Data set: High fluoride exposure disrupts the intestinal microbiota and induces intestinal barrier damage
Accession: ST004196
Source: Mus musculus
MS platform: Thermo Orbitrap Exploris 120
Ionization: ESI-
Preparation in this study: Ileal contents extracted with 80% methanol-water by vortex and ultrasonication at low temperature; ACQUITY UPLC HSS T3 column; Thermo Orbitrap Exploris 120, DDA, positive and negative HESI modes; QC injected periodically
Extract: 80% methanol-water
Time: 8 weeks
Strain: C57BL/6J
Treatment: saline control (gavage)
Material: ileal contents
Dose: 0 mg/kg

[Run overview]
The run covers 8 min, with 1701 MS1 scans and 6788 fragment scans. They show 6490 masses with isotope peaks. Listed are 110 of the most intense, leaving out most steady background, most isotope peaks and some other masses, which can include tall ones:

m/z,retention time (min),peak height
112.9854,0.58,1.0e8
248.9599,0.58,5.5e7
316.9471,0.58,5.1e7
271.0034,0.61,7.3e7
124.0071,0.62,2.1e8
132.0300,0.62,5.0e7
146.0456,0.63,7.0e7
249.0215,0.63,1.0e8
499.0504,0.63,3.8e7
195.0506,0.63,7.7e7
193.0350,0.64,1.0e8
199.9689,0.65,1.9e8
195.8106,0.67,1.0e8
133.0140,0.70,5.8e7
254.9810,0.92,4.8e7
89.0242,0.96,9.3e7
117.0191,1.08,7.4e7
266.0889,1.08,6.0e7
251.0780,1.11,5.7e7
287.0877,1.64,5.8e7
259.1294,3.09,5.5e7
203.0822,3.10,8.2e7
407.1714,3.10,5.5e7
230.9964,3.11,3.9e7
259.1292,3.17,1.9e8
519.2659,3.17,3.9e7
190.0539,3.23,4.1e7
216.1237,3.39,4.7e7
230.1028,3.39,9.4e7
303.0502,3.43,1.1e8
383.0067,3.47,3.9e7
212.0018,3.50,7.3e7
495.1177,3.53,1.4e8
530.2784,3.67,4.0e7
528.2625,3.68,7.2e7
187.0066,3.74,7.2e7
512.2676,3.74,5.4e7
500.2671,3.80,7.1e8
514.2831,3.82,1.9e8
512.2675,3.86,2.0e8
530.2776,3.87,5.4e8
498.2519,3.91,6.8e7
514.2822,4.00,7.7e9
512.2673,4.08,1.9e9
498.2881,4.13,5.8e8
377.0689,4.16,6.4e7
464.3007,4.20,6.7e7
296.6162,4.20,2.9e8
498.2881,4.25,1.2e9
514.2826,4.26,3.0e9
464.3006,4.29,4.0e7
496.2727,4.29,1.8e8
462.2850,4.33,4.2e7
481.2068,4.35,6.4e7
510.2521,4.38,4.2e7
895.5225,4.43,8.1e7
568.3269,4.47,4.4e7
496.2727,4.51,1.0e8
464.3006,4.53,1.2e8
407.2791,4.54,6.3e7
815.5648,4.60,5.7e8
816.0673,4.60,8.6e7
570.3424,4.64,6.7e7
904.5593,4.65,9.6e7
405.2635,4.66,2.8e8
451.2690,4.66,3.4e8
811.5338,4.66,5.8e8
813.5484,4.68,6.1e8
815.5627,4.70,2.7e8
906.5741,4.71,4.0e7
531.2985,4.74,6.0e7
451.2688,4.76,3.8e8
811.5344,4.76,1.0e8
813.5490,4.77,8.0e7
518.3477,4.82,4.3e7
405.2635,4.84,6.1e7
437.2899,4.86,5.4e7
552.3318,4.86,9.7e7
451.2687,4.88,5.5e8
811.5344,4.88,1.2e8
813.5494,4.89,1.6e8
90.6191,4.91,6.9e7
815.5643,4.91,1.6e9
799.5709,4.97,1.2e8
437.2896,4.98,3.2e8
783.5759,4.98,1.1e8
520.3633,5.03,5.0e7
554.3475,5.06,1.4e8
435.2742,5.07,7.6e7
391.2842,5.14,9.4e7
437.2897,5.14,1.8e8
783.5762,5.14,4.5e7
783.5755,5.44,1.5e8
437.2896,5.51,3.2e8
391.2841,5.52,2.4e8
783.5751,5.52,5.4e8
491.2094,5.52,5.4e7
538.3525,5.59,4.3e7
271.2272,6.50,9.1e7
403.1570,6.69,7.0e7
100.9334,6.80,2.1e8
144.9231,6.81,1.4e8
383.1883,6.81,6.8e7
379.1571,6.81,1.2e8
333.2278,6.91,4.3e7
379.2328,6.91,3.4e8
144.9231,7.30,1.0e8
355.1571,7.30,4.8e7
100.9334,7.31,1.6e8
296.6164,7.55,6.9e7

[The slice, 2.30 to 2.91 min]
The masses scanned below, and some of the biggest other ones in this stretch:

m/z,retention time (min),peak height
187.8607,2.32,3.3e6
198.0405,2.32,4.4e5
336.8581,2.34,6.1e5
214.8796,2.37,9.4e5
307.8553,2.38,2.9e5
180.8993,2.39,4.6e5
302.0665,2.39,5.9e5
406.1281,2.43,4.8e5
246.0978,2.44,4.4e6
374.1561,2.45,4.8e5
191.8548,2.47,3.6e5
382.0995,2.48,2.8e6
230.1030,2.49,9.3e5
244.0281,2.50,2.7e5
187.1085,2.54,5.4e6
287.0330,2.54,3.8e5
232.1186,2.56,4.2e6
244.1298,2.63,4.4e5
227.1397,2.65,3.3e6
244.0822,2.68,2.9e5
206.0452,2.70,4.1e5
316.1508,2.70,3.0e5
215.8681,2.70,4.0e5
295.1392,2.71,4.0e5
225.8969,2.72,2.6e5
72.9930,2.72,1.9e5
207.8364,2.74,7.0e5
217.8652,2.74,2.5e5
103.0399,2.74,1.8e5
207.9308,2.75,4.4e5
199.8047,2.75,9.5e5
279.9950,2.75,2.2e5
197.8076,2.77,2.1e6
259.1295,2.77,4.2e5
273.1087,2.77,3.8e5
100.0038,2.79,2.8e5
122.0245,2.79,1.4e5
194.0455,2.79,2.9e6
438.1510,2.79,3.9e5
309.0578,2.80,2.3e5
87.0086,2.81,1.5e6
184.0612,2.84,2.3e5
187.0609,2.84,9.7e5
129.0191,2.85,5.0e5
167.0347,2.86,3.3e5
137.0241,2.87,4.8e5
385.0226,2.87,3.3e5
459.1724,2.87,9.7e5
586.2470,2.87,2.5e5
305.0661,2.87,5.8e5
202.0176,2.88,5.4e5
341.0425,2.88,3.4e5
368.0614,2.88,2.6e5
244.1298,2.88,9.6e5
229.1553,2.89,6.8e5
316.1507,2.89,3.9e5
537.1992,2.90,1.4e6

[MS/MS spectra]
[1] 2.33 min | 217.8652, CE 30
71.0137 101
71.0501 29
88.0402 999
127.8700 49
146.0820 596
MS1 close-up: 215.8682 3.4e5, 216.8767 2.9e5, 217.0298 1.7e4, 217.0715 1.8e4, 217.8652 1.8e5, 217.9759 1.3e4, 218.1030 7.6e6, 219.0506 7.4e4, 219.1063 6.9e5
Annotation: Reads as inorganic or metal-containing ion. A better scan would help confirm this. (p = 0.78) The spectrum may be mixed.

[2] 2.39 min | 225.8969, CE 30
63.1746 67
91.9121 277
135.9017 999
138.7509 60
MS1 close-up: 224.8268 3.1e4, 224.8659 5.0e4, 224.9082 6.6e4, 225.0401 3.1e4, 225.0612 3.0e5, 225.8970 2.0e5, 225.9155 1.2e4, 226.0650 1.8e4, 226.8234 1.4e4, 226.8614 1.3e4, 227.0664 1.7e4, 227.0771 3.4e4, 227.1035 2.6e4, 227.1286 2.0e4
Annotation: Reads as inorganic or metal-containing ion. A better scan would help confirm this. (p = 0.78)

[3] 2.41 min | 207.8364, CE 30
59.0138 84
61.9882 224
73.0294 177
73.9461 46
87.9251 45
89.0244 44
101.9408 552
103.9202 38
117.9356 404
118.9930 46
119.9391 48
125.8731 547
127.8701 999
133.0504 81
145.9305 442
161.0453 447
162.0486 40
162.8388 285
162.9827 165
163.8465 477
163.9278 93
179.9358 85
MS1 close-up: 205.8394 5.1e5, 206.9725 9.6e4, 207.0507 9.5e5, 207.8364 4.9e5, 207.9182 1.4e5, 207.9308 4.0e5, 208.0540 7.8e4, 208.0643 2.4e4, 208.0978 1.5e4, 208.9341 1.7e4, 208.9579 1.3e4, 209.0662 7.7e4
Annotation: Reads as inorganic or metal-containing ion. (p = 0.80) The spectrum may be mixed.

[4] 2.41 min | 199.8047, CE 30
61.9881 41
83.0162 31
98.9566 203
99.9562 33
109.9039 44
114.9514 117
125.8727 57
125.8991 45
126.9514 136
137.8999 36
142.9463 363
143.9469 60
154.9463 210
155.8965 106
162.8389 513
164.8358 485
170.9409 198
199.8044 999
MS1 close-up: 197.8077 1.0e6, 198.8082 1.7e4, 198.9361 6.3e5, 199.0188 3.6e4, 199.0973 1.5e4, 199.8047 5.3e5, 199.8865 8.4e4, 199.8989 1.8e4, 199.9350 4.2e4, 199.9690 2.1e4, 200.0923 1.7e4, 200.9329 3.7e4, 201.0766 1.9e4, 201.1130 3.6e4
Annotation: Reads as inorganic or metal-containing ion. (p = 0.80)

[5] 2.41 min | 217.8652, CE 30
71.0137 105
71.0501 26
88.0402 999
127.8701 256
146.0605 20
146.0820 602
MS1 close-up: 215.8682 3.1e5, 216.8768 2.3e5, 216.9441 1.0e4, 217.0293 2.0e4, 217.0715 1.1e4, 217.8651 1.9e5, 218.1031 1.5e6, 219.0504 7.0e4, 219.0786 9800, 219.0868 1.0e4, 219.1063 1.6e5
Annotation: No confident formula. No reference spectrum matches. The spectrum may be mixed.

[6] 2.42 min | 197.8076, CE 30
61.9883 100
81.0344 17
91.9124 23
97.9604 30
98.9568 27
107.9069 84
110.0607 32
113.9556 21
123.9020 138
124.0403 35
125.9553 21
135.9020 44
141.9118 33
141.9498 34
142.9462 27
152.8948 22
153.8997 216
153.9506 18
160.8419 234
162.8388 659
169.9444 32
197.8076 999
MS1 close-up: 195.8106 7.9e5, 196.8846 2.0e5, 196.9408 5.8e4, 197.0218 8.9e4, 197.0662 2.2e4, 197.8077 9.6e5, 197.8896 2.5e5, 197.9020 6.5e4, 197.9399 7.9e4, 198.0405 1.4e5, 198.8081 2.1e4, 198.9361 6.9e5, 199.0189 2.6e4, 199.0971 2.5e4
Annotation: Reads as inorganic or metal-containing ion. A better scan would help confirm this. (p = 0.78)

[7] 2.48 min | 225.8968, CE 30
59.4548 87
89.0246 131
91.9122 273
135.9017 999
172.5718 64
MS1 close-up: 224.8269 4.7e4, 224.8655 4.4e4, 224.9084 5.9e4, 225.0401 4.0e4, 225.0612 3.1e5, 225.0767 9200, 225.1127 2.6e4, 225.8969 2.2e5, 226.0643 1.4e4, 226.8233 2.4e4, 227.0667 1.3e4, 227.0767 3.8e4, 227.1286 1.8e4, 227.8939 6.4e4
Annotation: Reads as inorganic or metal-containing ion. (p = 0.80)

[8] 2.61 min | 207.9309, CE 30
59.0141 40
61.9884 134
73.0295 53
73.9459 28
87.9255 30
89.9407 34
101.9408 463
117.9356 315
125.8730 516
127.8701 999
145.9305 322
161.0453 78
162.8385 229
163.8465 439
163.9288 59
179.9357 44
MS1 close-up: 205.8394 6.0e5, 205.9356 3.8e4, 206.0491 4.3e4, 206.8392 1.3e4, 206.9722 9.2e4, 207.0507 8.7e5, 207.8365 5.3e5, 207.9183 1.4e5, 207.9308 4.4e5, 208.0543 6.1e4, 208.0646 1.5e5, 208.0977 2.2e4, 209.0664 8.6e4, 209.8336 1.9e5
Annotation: Reads as inorganic or metal-containing ion. (p = 0.80) The spectrum may be mixed.

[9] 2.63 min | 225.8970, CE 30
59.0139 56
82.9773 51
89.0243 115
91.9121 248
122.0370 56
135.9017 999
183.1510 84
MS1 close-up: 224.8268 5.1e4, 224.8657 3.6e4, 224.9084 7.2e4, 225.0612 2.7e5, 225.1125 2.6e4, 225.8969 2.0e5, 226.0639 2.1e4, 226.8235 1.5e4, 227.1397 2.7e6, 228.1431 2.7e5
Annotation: Reads as inorganic or metal-containing ion. (p = 0.80)

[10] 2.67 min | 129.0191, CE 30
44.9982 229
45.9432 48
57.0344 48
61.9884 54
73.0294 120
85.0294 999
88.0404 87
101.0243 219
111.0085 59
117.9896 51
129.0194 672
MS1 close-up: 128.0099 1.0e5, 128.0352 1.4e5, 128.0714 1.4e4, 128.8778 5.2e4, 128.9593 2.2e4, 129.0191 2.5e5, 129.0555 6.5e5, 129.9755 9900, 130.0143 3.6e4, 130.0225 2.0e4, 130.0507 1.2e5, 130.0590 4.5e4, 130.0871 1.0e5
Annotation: Ion C5H5O4-, likely [M-H]- of C5H6O4; structure open. (p = 0.94).
Fragment ions:
129.0194 precursor
111.0085 C5H3O3- (H2O lost)
101.0243 C4H5O3- (CO lost)
85.0294 C4H5O2- (CO2 lost)
73.0294 C3H5O2- (C2O2 lost)
57.0344 C3H5O- (C2O3 lost)
44.9982 CHO2- (C4H4O2 lost)
Candidates for C5H6O4 [M-H]-, with the chance of each:
Citraconic acid, CC(=CC(=O)O)C(=O)O: 0.33
2-methyl-3,4-dioxobutanoic acid, CC(C(=O)O)C(=O)C=O: 0.07
O=C1CCC(C(=O)O)O1: 0.04
2,5-dioxopentanoic acid, O=CCCC(=O)C(=O)O: 0.04
none of these: 0.52

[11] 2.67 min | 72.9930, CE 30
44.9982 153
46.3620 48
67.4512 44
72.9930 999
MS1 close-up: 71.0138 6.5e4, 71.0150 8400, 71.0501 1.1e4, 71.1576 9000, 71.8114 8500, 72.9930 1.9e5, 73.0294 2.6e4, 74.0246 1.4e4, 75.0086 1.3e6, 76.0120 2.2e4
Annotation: Ion formula C2HO3-; adduct and structure open. A better scan would help confirm this. (p = 0.98).
Fragment ions:
72.9930 precursor
44.9982 CHO2- (CO lost)
Candidates for C2H2O3 [M-H]-, with the chance of each:
glyoxylate, O=CC(=O)O: 0.37
none of these: 0.63

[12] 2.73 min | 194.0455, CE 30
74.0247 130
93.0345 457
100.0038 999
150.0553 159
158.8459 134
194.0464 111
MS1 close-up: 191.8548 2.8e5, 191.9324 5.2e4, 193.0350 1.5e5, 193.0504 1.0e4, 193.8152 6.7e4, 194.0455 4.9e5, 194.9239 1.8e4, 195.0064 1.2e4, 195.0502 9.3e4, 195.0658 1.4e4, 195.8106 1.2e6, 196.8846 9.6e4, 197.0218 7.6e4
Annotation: Ion formula C9H8NO4-; adduct and structure open. (p = 1.00).
Fragment ions:
194.0464 precursor
150.0553 C8H8NO2- (CO2 lost)
100.0038 C3H2NO3- (C6H6O lost)
93.0345 C6H5O-
74.0247 C2H4NO2-

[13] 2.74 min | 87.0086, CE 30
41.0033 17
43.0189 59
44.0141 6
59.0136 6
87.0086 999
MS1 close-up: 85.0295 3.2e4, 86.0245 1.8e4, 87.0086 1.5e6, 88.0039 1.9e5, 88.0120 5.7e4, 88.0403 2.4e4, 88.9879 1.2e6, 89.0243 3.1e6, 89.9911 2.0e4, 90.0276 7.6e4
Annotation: Ion formula C3H3O3-; adduct and structure open. (p = 1.00).
Fragment ions:
87.0086 precursor
59.0136 C2H3O2- (CO lost)
43.0189 C2H3O- (CO2 lost)
41.0033 C2HO- (CH2O2 lost)

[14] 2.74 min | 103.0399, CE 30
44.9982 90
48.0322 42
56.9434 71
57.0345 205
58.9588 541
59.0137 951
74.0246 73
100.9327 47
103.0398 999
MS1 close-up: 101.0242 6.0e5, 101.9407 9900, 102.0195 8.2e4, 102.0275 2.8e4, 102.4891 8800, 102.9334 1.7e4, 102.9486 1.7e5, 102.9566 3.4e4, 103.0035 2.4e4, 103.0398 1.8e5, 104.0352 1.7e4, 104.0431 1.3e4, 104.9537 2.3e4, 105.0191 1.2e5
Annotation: Ion formula C4H7O3-; adduct and structure open. (p = 1.00).
Fragment ions:
103.0398 precursor
59.0137 C2H3O2- (C2H4O lost)
57.0345 C3H5O- (CH2O2 lost)
44.9982 CHO2- (C3H6O lost)

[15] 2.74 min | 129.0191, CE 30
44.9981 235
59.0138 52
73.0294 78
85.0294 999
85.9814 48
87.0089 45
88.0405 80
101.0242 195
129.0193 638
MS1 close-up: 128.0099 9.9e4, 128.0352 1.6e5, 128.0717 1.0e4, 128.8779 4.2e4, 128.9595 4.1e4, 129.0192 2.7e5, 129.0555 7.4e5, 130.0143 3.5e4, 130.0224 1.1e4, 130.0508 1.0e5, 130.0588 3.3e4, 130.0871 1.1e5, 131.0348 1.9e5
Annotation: Ion C5H5O4-, likely [M-H]- of C5H6O4; structure open. (p = 0.94).
Fragment ions:
129.0193 precursor
101.0242 C4H5O3- (CO lost)
87.0089 C3H3O3- (C2H2O lost)
85.0294 C4H5O2- (CO2 lost)
73.0294 C3H5O2- (C2O2 lost)
59.0138 C2H3O2- (C3H2O2 lost)
44.9981 CHO2- (C4H4O2 lost)
Candidates for C5H6O4 [M-H]-, with the chance of each:
Citraconic acid, CC(=CC(=O)O)C(=O)O: 0.33
2-methyl-3,4-dioxobutanoic acid, CC(C(=O)O)C(=O)C=O: 0.07
O=C1CCC(C(=O)O)O1: 0.04
2,5-dioxopentanoic acid, O=CCCC(=O)C(=O)O: 0.04
none of these: 0.52

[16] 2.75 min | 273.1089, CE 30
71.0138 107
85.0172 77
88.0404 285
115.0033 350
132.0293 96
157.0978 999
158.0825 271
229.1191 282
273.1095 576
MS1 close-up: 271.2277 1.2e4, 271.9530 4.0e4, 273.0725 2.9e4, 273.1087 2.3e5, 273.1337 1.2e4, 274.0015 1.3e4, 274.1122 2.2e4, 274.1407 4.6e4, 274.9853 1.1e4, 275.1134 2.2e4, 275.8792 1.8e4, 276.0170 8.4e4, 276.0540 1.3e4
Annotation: Ion formula C11H17N2O6-; adduct and structure open. (p = 1.00).
Fragment ions:
273.1095 precursor
229.1191 C10H17N2O4- (CO2 lost)
158.0825 C7H12NO3-
157.0978 C7H13N2O2-
132.0293 C4H6NO4-
115.0033 C4H3O4-
88.0404 C3H6NO2-
71.0138 C3H3O2-

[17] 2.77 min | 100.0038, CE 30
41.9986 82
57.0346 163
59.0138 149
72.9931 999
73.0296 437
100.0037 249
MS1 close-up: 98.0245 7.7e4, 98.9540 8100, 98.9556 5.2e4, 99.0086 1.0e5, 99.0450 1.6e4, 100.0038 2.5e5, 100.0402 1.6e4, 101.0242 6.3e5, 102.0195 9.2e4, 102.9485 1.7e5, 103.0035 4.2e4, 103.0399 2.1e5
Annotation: Comes out with scan 12, which has this ion among its fragments, so it may be a piece formed before the scan. Going by this scan only: Ion C3H2NO3-, likely [M-H]- of C3H3NO3; structure open. (p = 0.99).
Fragment ions:
100.0037 precursor
72.9931 C2HO3- (HCN lost)
41.9986 CNO- (C2H2O2 lost)
Candidates for C3H3NO3 [M-H]-, with the chance of each:
2-cyano-2-hydroxyacetic acid, N#CC(O)C(=O)O (in silico): 0.15
[C-]#[N+]C(O)C(=O)O (in silico): 0.05
none of these: 0.80

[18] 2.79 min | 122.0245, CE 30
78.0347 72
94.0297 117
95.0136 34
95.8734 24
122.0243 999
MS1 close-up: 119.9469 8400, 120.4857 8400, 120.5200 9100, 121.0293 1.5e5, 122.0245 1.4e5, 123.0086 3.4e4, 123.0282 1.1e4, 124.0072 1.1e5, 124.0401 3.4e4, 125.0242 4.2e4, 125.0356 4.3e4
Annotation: Ion C6H4NO2-, likely [M-H]- of C6H5NO2; structure open. (p = 0.99).
Fragment ions:
122.0243 precursor
95.0136 C5H3O2- (HCN lost)
94.0297 C5H4NO- (CO lost)
78.0347 C5H4N- (CO2 lost)
Candidates for C6H5NO2 [M-H]-, with the chance of each:
O=C1C=CC(=NO)C=C1: 0.18
2-hydroxy-4-iminocyclohexa-2,5-dien-1-one, N=C1C=CC(=O)C(O)=C1: 0.09
nicotinic acid, O=C(O)c1cccnc1: 0.06
5-iminocyclohex-2-ene-1,4-dione, N=C1CC(=O)C=CC1=O: 0.03
none of these: 0.64

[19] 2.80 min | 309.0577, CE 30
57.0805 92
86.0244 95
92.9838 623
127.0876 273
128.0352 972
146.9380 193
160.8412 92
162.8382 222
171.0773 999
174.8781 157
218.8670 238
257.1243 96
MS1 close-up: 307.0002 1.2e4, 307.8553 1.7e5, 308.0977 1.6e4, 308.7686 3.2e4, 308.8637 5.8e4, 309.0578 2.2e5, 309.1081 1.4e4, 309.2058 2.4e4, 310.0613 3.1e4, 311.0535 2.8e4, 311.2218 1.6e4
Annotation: Ion C10H17N2O5S2-, likely [M-H]- of C10H18N2O5S2; structure open. (p = 0.95). Likely class: Carboxylic acids and derivatives.
Fragment ions:
171.0773 C7H11N2O3-
128.0352 C5H6NO3-
127.0876 C6H11N2O-
92.9838 C2H5S2-
86.0244 C3H4NO2-
Candidates for C10H18N2O5S2 [M-H]-, with the chance of each:
CSCSCC(NC(=O)CCC(N)C(=O)O)C(=O)O (in silico): 0.16
CCSSCC(NC(=O)CCC(N)C(=O)O)C(=O)O (in silico): 0.04
none of these: 0.80

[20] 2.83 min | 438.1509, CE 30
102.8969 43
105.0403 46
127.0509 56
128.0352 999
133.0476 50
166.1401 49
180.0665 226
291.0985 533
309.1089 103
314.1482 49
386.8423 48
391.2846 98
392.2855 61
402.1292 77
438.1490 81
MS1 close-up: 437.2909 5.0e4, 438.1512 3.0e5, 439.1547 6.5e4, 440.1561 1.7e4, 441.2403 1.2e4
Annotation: Ion C19H24N3O9-, likely [M-H]- of C19H25N3O9; structure open. (p = 0.98).
Fragment ions:
438.1490 precursor
402.1292 C19H20N3O7- (2 H2O lost)
309.1089 C14H17N2O6-
291.0985 C14H15N2O5-
180.0665 C9H10NO3-
128.0352 C5H6NO3-
127.0509 C5H7N2O2-
Candidates for C19H25N3O9 [M-H]-, with the chance of each:
Glu-Glu-Tyr, NC(CCC(=O)O)C(=O)NC(CCC(=O)O)C(=O)NC(Cc1ccc(O)cc1)C(=O)O: 0.09
NC(CCC(=O)NC(CCC(=O)O)C(=O)NC(Cc1ccc(O)cc1)C(=O)O)C(=O)O (in silico): 0.03
none of these: 0.88

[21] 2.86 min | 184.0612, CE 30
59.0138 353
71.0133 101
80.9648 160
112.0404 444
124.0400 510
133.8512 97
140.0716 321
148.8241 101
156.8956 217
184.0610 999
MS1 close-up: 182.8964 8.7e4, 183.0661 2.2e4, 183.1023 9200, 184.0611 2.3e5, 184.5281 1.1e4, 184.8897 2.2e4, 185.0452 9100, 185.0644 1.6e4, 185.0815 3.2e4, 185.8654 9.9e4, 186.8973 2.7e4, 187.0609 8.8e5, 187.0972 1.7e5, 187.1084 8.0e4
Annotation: Ion formula C8H10NO4-; adduct and structure open. (p = 1.00).
Fragment ions:
184.0610 precursor
140.0716 C7H10NO2- (CO2 lost)
124.0400 C6H6NO2- (C2H4O2 lost)
112.0404 C5H6NO2- (C3H4O2 lost)
71.0133 C3H3O2-
59.0138 C2H3O2-

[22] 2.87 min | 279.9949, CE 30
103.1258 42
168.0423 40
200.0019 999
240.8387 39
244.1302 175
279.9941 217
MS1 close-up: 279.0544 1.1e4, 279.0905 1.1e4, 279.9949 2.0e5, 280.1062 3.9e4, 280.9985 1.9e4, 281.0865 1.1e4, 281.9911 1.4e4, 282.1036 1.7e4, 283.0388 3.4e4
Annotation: Ion formula probably C8H10NO6S2-. A better scan would help confirm this. (p = 0.87).
Fragment ions:
279.9941 precursor
200.0019 C7H6NO4S- (CH4O2S lost)

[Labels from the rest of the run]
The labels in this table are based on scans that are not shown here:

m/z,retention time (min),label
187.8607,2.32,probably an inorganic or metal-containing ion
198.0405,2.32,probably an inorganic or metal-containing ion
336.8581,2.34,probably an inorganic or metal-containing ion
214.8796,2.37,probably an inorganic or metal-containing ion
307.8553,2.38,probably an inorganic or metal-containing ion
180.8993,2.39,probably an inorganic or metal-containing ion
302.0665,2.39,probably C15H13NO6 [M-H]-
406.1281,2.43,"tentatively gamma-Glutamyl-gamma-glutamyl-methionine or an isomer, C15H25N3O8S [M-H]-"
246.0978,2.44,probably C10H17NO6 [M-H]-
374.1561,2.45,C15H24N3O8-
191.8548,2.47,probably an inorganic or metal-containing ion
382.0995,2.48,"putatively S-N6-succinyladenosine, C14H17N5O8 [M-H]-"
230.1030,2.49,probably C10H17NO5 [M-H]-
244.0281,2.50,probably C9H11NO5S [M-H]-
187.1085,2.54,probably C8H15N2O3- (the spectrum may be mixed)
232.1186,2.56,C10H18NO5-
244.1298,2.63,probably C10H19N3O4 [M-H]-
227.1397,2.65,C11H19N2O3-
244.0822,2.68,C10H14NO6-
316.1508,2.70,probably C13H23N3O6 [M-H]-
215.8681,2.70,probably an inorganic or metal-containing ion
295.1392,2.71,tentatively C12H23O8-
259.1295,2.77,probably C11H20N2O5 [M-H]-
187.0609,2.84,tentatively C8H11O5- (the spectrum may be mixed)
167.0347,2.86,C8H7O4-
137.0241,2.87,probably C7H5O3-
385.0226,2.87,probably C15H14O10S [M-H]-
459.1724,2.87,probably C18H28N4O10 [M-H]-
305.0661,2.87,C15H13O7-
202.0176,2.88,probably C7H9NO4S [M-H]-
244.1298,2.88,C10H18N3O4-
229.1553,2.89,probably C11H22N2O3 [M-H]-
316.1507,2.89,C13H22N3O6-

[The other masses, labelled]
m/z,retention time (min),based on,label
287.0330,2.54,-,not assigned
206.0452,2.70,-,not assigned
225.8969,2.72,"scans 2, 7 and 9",probably an inorganic or metal-containing ion
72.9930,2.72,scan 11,probably C2HO3-
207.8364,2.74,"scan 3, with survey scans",probably an isotope peak of 205.8394
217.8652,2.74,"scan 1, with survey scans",probably an isotope peak of 215.8681
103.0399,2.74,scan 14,C4H7O3-
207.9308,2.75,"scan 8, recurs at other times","probably an inorganic or metal-containing ion (perhaps background, or a peak's tail)"
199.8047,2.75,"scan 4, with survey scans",probably an isotope peak of 197.8076
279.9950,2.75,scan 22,tentatively C8H10NO6S2-
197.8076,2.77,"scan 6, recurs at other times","probably an inorganic or metal-containing ion (perhaps background, or a peak's tail)"
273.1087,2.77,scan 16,C11H17N2O6-
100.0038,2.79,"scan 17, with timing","C3H2NO3-, probably an in-source fragment of the molecule that gives 194.0455 (C9H8NO4-)"
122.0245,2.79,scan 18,probably C6H5NO2 [M-H]-
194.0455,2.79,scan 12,C9H8NO4-
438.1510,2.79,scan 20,probably C19H25N3O9 [M-H]-
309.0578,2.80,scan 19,probably C10H18N2O5S2 [M-H]-
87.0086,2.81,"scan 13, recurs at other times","C3H3O3- (perhaps background, or a peak's tail)"
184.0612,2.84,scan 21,C8H10NO4-
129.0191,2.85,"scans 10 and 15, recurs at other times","probably C5H6O4 [M-H]- (perhaps background, or a peak's tail)"
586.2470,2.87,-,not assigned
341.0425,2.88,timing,probably [M+Cl]- of the molecule that gives 305.0661 (C15H14O7)
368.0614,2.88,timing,probably [M+NO3]- of the molecule that gives 305.0661 (C15H14O7)
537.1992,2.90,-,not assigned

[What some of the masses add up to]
- At 2.87 min, 3 masses probably come from one molecule, C15H14O7: 305.0661 [M-H]-, 341.0425 [M+Cl]- and 368.0614 [M+NO3]-.